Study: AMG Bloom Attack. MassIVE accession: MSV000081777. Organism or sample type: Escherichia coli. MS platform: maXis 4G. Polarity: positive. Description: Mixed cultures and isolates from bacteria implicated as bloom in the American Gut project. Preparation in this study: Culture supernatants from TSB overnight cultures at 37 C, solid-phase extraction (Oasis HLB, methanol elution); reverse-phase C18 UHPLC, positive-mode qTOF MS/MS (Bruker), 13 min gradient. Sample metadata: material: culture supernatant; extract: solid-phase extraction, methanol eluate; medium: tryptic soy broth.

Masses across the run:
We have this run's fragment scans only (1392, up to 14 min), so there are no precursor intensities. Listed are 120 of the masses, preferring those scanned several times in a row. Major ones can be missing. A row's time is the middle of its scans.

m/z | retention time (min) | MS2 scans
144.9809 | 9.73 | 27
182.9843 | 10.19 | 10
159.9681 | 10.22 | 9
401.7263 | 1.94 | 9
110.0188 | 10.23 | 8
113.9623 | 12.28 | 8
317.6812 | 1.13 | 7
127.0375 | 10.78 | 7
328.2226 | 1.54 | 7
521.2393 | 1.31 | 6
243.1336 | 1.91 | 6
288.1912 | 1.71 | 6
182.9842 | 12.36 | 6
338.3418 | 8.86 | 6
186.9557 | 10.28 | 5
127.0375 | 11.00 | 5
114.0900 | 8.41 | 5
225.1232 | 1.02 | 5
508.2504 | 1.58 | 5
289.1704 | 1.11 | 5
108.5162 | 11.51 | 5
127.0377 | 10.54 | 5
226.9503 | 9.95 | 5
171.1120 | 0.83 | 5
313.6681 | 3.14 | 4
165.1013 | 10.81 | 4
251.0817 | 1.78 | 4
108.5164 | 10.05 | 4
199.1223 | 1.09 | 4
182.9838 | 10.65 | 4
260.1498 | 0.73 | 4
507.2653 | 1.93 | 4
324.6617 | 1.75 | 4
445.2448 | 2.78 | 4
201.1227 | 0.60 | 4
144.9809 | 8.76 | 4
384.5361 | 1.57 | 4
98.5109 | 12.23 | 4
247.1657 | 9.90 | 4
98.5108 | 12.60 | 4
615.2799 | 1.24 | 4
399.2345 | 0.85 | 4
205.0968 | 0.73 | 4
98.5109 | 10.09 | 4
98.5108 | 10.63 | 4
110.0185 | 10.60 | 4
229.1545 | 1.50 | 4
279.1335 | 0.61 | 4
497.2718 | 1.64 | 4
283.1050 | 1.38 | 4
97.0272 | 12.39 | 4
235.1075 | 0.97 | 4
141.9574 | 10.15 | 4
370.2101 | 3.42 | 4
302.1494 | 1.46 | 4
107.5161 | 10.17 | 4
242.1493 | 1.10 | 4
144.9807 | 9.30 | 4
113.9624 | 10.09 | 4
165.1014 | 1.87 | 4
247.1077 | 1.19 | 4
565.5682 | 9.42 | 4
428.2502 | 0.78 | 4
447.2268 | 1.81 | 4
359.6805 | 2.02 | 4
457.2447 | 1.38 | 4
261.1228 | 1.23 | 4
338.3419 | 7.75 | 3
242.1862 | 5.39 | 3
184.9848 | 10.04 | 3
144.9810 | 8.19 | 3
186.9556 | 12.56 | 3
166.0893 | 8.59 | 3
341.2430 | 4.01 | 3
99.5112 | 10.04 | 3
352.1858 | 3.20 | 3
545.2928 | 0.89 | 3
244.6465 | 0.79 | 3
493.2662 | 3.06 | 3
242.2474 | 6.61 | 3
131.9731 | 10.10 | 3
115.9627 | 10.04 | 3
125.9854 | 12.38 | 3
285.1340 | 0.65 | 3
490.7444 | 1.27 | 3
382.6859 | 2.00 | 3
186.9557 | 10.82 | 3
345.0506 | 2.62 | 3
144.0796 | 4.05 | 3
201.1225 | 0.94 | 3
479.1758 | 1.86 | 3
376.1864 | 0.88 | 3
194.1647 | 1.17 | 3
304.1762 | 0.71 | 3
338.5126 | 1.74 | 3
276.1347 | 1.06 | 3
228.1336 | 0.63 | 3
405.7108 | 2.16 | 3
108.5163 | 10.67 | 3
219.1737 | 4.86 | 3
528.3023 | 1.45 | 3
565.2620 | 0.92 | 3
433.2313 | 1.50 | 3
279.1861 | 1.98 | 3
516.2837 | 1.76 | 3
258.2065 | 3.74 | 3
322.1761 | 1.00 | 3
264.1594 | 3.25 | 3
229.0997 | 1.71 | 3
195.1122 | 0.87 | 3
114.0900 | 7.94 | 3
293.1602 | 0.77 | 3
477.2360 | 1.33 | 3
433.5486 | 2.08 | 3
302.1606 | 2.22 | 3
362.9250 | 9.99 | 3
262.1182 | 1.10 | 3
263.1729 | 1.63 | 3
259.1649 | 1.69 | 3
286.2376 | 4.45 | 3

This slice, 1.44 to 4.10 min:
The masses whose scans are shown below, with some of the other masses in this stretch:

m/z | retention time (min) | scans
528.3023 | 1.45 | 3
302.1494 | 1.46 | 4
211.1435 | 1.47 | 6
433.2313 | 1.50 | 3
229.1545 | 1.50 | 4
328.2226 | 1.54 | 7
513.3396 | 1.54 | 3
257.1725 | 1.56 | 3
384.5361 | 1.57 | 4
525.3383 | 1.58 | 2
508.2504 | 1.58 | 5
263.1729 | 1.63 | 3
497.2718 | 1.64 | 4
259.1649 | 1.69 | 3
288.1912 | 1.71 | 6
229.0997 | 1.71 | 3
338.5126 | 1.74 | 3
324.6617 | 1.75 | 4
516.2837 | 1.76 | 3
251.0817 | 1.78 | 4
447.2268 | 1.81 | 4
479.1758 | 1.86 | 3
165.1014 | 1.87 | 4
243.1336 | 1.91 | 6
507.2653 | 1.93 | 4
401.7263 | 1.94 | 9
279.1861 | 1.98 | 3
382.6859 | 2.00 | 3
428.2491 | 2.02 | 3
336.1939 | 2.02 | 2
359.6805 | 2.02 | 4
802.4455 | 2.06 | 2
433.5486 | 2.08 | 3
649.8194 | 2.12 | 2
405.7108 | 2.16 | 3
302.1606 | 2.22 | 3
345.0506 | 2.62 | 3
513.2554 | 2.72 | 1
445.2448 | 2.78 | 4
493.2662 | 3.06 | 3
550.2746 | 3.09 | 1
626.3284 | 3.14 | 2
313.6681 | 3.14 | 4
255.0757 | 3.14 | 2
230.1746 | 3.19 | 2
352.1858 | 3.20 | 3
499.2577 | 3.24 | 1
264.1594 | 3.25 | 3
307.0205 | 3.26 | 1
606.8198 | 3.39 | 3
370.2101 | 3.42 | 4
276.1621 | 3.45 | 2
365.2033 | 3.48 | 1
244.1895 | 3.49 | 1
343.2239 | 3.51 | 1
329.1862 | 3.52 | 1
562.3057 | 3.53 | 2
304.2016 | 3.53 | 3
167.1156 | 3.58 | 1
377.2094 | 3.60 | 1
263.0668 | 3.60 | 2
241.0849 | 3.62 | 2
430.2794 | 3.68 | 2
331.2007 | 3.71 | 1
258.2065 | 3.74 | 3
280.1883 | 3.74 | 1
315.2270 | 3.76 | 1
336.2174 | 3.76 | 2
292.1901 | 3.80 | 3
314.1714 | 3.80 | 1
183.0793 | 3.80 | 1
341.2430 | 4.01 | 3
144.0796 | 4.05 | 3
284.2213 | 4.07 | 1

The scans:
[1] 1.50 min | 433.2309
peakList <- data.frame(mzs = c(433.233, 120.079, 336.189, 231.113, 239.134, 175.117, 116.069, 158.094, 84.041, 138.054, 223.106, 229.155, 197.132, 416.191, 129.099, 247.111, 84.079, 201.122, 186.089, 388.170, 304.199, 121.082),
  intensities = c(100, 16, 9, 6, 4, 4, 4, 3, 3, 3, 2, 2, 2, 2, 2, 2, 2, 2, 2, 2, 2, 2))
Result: Losses from the precursor: C2H7N to 388.170. Small ions: 116.069 C5H10NO2+, 84.079 C5H10N+.

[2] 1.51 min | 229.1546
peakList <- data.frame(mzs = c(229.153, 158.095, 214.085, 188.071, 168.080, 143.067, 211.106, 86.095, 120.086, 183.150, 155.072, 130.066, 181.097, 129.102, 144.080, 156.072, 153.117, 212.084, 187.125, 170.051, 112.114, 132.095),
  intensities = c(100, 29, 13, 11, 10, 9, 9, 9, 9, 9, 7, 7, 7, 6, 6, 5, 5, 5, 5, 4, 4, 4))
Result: Tentative composition C11H21N2O3+. A better scan would help confirm this.

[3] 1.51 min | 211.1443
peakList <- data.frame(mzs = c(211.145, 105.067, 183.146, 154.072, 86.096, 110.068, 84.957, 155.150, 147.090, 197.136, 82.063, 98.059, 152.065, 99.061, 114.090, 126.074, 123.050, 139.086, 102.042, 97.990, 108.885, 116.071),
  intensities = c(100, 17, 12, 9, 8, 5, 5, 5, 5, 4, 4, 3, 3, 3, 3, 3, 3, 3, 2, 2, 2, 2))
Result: Tentative composition C11H19N2O2+. May be an in-source fragment.

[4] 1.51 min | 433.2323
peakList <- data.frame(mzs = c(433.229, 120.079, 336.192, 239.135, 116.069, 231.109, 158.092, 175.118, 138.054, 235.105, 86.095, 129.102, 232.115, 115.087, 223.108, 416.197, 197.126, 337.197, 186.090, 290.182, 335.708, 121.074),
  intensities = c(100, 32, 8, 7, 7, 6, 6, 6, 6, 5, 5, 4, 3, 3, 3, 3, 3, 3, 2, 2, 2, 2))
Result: Small ions: 129.102 C6H13N2O+, 116.069 C5H10NO2+, 115.087 C5H11N2O+, 86.095 C5H12N+. Formula candidates: C23H33N2O6+ 0.11.

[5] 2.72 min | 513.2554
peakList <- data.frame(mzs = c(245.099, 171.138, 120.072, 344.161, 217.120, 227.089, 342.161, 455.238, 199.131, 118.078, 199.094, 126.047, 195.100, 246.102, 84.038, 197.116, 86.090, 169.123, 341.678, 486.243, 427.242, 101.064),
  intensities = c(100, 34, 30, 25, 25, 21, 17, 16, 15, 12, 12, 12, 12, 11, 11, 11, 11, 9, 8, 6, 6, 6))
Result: Small ions: 171.138 C10H19O2+, 169.123 C10H17O2+.

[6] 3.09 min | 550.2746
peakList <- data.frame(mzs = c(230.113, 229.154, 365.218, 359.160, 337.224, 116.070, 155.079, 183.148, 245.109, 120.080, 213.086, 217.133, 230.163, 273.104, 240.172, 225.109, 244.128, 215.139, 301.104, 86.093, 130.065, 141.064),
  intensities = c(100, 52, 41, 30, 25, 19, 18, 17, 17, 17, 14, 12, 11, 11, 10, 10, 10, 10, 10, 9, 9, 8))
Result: Small ions: 120.080 C8H10N+, 116.070 C5H10NO2+. Commonly read as 120.080 (phenylalanine immonium), though other structures fit.

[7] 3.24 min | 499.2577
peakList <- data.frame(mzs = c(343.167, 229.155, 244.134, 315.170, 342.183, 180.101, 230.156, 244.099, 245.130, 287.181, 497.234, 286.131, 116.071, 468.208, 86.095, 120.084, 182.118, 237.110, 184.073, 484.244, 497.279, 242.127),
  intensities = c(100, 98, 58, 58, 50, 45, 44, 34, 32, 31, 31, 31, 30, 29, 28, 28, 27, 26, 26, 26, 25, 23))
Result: Losses from the precursor: CH5N to 468.208. Small ions: 86.095 C5H12N+.

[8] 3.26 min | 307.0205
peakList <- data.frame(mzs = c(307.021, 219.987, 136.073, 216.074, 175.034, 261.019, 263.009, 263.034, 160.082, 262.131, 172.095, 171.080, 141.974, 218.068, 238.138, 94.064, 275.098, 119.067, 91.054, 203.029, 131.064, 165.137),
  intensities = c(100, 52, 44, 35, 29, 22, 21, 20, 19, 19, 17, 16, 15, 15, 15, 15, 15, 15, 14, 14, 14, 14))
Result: Tentative composition C13H11N2O3S2+. A better scan would help confirm this.

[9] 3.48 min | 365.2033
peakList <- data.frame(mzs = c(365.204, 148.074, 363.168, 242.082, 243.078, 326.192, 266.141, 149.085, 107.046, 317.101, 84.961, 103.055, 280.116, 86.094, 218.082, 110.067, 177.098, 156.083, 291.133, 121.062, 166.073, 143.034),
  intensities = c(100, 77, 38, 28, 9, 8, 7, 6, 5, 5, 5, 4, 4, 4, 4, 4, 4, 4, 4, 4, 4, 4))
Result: C17H30N2NaO5+; most likely C17H30N2O5 as [M+Na]+. No structure assigned. Class: Carboxylic acids and derivatives. This ion alone may not settle the call.

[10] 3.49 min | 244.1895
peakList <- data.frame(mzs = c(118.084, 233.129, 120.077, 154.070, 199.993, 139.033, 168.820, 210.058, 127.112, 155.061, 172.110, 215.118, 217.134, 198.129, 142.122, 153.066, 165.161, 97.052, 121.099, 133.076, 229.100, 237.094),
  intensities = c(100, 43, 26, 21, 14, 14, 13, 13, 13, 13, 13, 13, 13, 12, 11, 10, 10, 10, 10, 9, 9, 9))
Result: Ion formula C13H26NO3+; adduct and structure open. A better scan would help confirm this.

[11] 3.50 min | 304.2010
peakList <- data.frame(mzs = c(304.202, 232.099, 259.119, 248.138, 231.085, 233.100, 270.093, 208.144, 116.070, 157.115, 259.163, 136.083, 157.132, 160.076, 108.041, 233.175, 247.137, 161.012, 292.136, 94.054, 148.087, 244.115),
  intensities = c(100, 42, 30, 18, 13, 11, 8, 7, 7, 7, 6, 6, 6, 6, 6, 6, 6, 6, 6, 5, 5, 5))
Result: Losses from the precursor: C4H8 to 248.138. Tentative composition C17H26N3O2+. A better scan would help confirm this.

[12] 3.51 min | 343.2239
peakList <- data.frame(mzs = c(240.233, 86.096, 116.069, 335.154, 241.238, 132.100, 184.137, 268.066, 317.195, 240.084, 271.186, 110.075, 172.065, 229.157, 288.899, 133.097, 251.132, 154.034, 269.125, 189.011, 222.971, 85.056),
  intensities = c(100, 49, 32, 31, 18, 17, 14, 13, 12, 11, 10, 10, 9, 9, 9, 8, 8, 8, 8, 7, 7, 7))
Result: Comes out with scan 9, and the two masses fit one molecule, C17H30N2O5, as [M+Na]+ there and [M+H]+ here. So this ion is probably C17H31N2O5+.

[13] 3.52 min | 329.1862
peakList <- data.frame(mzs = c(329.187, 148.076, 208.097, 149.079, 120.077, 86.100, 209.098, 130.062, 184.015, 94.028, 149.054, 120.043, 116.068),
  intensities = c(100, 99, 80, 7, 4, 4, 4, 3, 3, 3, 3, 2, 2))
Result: Tentative composition C19H25N2O3+.

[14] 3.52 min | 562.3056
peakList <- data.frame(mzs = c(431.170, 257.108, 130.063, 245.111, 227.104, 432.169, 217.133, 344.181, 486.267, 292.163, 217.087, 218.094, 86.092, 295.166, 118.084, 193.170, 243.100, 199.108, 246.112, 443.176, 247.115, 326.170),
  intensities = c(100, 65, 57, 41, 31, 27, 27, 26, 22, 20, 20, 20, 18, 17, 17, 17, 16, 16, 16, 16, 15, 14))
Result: Small ions: 118.084 C5H12NO2+.

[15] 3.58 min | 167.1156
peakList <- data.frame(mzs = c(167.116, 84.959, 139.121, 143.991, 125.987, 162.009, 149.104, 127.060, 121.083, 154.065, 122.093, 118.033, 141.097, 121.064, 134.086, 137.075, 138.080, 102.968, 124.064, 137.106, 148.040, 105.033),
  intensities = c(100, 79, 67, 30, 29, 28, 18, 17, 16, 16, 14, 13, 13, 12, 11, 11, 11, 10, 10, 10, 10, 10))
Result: Losses from the precursor: H2O to 149.104, CH3NO to 122.093.

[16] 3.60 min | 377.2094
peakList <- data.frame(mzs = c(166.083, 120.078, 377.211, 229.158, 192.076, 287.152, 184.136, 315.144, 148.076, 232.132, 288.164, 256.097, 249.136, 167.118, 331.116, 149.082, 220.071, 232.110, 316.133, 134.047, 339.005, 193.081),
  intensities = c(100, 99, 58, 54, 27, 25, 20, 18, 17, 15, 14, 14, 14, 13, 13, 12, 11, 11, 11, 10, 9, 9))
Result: Small ions: 167.118 C9H15N2O+.

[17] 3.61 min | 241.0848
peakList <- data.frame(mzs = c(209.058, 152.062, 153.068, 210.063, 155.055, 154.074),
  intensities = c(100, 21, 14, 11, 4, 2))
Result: Losses from the precursor: CH4O to 209.058. C15H13O3+; most likely C15H12O3 as [M+H]+. No structure assigned. A better scan would help confirm this.
Structure candidates for C15H12O3 [M+H]+, most likely first: Methyl 2-benzoylbenzoate, COC(=O)c1ccccc1C(=O)c1ccccc1 0.31 | methyl 2H-benzo[f]isochromene-7-carboxylate, COC(=O)c1cccc2c3c(ccc12)=COCC=3 0.07 | other 0.62

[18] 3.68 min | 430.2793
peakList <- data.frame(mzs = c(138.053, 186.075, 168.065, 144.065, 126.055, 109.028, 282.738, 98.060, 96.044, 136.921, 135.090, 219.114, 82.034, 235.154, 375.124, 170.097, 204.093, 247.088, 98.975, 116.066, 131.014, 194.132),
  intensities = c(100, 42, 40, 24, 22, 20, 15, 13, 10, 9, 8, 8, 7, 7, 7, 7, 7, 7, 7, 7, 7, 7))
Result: Tentative composition C22H40NO7+.

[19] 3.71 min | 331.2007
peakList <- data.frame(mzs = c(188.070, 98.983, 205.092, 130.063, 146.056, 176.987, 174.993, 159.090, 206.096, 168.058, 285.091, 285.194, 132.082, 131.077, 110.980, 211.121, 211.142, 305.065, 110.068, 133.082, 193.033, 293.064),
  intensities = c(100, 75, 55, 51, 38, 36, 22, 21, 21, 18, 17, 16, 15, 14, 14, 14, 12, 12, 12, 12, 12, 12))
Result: Losses from the precursor: CH2O2 to 285.194. C19H27N2O3+; most likely C19H26N2O3 as [M+H]+. No structure assigned. Much of the strong signal is not assigned to this ion.

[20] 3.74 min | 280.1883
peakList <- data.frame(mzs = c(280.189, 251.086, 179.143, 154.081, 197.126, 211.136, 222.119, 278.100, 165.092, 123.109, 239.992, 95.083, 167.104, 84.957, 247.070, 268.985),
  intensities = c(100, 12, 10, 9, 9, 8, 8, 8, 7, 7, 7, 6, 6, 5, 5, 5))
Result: Ion formula C14H27NNaO3+; adduct and structure open. This ion alone may not settle the call.

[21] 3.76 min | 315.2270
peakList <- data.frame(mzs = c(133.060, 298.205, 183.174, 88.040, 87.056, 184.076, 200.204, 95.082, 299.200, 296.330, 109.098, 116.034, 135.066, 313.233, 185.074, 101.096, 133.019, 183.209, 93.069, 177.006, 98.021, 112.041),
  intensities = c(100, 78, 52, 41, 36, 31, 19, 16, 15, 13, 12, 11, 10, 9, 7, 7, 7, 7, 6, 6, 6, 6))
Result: Small ions: 93.069 C7H9+, 88.040 C3H6NO2+, 87.056 C3H7N2O+.

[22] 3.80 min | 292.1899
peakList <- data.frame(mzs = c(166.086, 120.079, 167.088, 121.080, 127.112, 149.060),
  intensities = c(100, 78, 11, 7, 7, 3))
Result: Neutral formula C17H25NO3 ([M+H]+); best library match Phe-C8:0, SMILES CCCCCCCC(=O)NC(Cc1ccccc1)C(=O)O.

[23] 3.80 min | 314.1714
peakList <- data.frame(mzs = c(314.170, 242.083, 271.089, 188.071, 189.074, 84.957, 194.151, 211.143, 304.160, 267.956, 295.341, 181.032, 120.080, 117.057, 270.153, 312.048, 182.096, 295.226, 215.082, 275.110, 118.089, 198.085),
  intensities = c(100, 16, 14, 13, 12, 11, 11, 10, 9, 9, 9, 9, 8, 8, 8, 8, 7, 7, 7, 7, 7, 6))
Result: Comes out with scan 22, and the two masses fit one molecule, C17H25NO3, as [M+H]+ there and [M+Na]+ here. So this ion is probably C17H25NNaO3+.

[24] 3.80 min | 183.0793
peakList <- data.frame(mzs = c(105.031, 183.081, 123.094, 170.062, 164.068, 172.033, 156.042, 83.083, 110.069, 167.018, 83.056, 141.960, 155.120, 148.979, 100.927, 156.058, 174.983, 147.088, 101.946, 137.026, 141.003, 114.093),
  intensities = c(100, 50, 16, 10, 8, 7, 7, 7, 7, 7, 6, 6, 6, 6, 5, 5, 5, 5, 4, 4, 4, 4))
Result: Losses from the precursor: C6H6 to 105.031. Tentatively Benzophenone, O=C(c1ccccc1)c1ccccc1 or a related isomer (C13H10O, [M+H]+). Class: Benzene and substituted derivatives. A better scan would help confirm this.
Structure candidates for C13H10O [M+H]+, most likely first: Benzophenone, O=C(c1ccccc1)c1ccccc1 0.35 | Atractylodin, CC=CC#CC#CC=Cc1ccco1 0.11 | other 0.54

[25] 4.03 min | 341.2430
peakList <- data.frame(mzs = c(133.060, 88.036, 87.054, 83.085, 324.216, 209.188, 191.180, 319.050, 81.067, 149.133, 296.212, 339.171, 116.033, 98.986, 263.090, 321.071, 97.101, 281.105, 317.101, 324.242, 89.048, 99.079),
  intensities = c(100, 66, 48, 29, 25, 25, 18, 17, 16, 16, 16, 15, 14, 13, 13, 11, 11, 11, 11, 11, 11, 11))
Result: Losses from the precursor: NH3 to 324.216. C18H33N2O4+; most likely C18H32N2O4 as [M+H]+. No structure assigned. Class: Carboxylic acids and derivatives.

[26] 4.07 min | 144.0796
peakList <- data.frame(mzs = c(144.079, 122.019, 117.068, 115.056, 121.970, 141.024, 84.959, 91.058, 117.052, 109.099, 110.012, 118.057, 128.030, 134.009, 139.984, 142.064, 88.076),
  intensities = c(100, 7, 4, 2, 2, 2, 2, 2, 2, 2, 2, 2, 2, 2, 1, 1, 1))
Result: Losses from the precursor: HCN to 117.068. Ion formula C10H10N+; adduct and structure open. A better scan would help confirm this.

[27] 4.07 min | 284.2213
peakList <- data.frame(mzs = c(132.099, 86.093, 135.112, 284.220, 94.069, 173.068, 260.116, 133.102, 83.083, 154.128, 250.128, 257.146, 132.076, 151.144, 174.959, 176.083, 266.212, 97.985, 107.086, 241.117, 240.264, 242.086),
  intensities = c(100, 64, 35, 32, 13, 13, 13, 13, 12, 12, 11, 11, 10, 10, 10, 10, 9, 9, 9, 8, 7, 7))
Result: C16H30NO3+; most likely C16H29NO3 as [M+H]+. No structure assigned.

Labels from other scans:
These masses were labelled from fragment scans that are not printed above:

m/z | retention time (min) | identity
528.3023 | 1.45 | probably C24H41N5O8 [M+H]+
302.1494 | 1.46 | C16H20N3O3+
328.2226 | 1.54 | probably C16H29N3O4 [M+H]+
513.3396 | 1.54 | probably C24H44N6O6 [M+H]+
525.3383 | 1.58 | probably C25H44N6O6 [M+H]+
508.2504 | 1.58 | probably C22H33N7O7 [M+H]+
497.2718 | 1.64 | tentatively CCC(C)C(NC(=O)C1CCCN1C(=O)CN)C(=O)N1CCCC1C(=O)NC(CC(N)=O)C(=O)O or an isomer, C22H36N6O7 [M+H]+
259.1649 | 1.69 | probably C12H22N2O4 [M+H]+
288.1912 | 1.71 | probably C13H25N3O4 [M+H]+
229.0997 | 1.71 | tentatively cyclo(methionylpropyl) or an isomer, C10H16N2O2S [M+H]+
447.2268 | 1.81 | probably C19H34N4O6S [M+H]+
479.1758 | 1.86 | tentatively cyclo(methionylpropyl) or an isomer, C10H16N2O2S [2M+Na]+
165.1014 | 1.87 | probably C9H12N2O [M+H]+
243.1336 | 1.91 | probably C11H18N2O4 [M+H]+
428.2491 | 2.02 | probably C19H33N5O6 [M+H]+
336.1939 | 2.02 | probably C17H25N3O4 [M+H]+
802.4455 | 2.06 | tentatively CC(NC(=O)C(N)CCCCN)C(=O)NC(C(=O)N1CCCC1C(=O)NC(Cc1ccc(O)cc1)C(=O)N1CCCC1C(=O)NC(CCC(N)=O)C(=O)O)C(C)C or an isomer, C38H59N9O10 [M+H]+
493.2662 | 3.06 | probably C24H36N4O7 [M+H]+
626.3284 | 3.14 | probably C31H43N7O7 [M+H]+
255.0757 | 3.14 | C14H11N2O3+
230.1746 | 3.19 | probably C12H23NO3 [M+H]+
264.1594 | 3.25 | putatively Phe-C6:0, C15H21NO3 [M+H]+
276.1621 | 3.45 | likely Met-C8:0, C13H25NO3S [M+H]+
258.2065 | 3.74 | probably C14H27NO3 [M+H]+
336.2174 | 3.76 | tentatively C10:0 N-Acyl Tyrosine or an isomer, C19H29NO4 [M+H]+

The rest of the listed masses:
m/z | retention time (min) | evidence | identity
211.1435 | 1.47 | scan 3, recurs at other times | tentatively C11H19N2O2+ (perhaps background, or a peak's tail)
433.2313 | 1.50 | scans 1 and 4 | unassigned
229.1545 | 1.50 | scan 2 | tentatively C11H21N2O3+
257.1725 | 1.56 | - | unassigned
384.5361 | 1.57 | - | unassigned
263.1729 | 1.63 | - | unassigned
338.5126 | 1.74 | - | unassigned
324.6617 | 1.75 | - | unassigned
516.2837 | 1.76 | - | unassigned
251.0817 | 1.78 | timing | probably [M+Na]+ of the molecule that gives 229.0997 (tentatively cyclo(methionylpropyl) or an isomer)
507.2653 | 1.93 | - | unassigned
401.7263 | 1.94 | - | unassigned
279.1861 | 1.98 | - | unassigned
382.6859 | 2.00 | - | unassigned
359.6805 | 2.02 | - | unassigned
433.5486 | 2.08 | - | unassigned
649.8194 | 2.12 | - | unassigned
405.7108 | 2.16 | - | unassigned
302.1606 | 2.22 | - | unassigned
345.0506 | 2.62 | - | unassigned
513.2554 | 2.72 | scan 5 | unassigned
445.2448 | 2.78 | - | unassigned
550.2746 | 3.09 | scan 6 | unassigned
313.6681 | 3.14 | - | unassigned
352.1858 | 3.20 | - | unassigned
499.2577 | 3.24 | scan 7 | unassigned
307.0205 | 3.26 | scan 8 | tentatively C13H11N2O3S2+
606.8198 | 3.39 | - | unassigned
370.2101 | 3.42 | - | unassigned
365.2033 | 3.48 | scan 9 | probably C17H30N2O5 [M+Na]+
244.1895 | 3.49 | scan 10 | probably C13H26NO3+
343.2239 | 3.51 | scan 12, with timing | probably [M+H]+ of the molecule that gives 365.2033 (C17H30N2O5)
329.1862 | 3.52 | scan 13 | tentatively C19H25N2O3+
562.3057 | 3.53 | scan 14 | unassigned
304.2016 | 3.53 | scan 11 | tentatively C17H26N3O2+
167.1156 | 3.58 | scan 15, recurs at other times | unassigned (perhaps background, or a peak's tail)
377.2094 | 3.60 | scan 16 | unassigned
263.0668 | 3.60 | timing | probably [M+Na]+ of the molecule that gives 241.0849 (C15H12O3)
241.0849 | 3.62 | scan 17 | probably C15H12O3 [M+H]+
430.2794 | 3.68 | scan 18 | tentatively C22H40NO7+
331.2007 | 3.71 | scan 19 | probably C19H26N2O3 [M+H]+ (the spectrum may be mixed)
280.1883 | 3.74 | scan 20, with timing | probably [M+Na]+ of the molecule that gives 258.2065 (C14H27NO3)
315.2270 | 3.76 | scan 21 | unassigned
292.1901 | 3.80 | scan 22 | putatively Phe-C8:0, C17H25NO3 [M+H]+
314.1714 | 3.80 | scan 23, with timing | probably [M+Na]+ of the molecule that gives 292.1901 (putatively Phe-C8:0)
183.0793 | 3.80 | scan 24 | tentatively Benzophenone or an isomer, C13H10O [M+H]+, usually a lab contaminant
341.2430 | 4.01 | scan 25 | probably C18H32N2O4 [M+H]+
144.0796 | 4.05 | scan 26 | probably C10H10N+
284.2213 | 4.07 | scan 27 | probably C16H29NO3 [M+H]+

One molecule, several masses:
- At 1.71 min, 2 masses probably come from one molecule, tentatively cyclo(methionylpropyl) or an isomer (C10H16N2O2S): 229.0997 [M+H]+ and 251.0817 [M+Na]+.
- At 3.48 min, 2 masses probably come from one molecule, C17H30N2O5: 365.2033 [M+Na]+ and 343.2239 [M+H]+.
- At 3.62 min, 2 masses probably come from one molecule, C15H12O3: 241.0849 [M+H]+ and 263.0668 [M+Na]+.
- At 3.74 min, 2 masses probably come from one molecule, C14H27NO3: 258.2065 [M+H]+ and 280.1883 [M+Na]+.
- At 3.80 min, 2 masses probably come from one molecule, putatively Phe-C8:0 (C17H25NO3): 292.1901 [M+H]+ and 314.1714 [M+Na]+.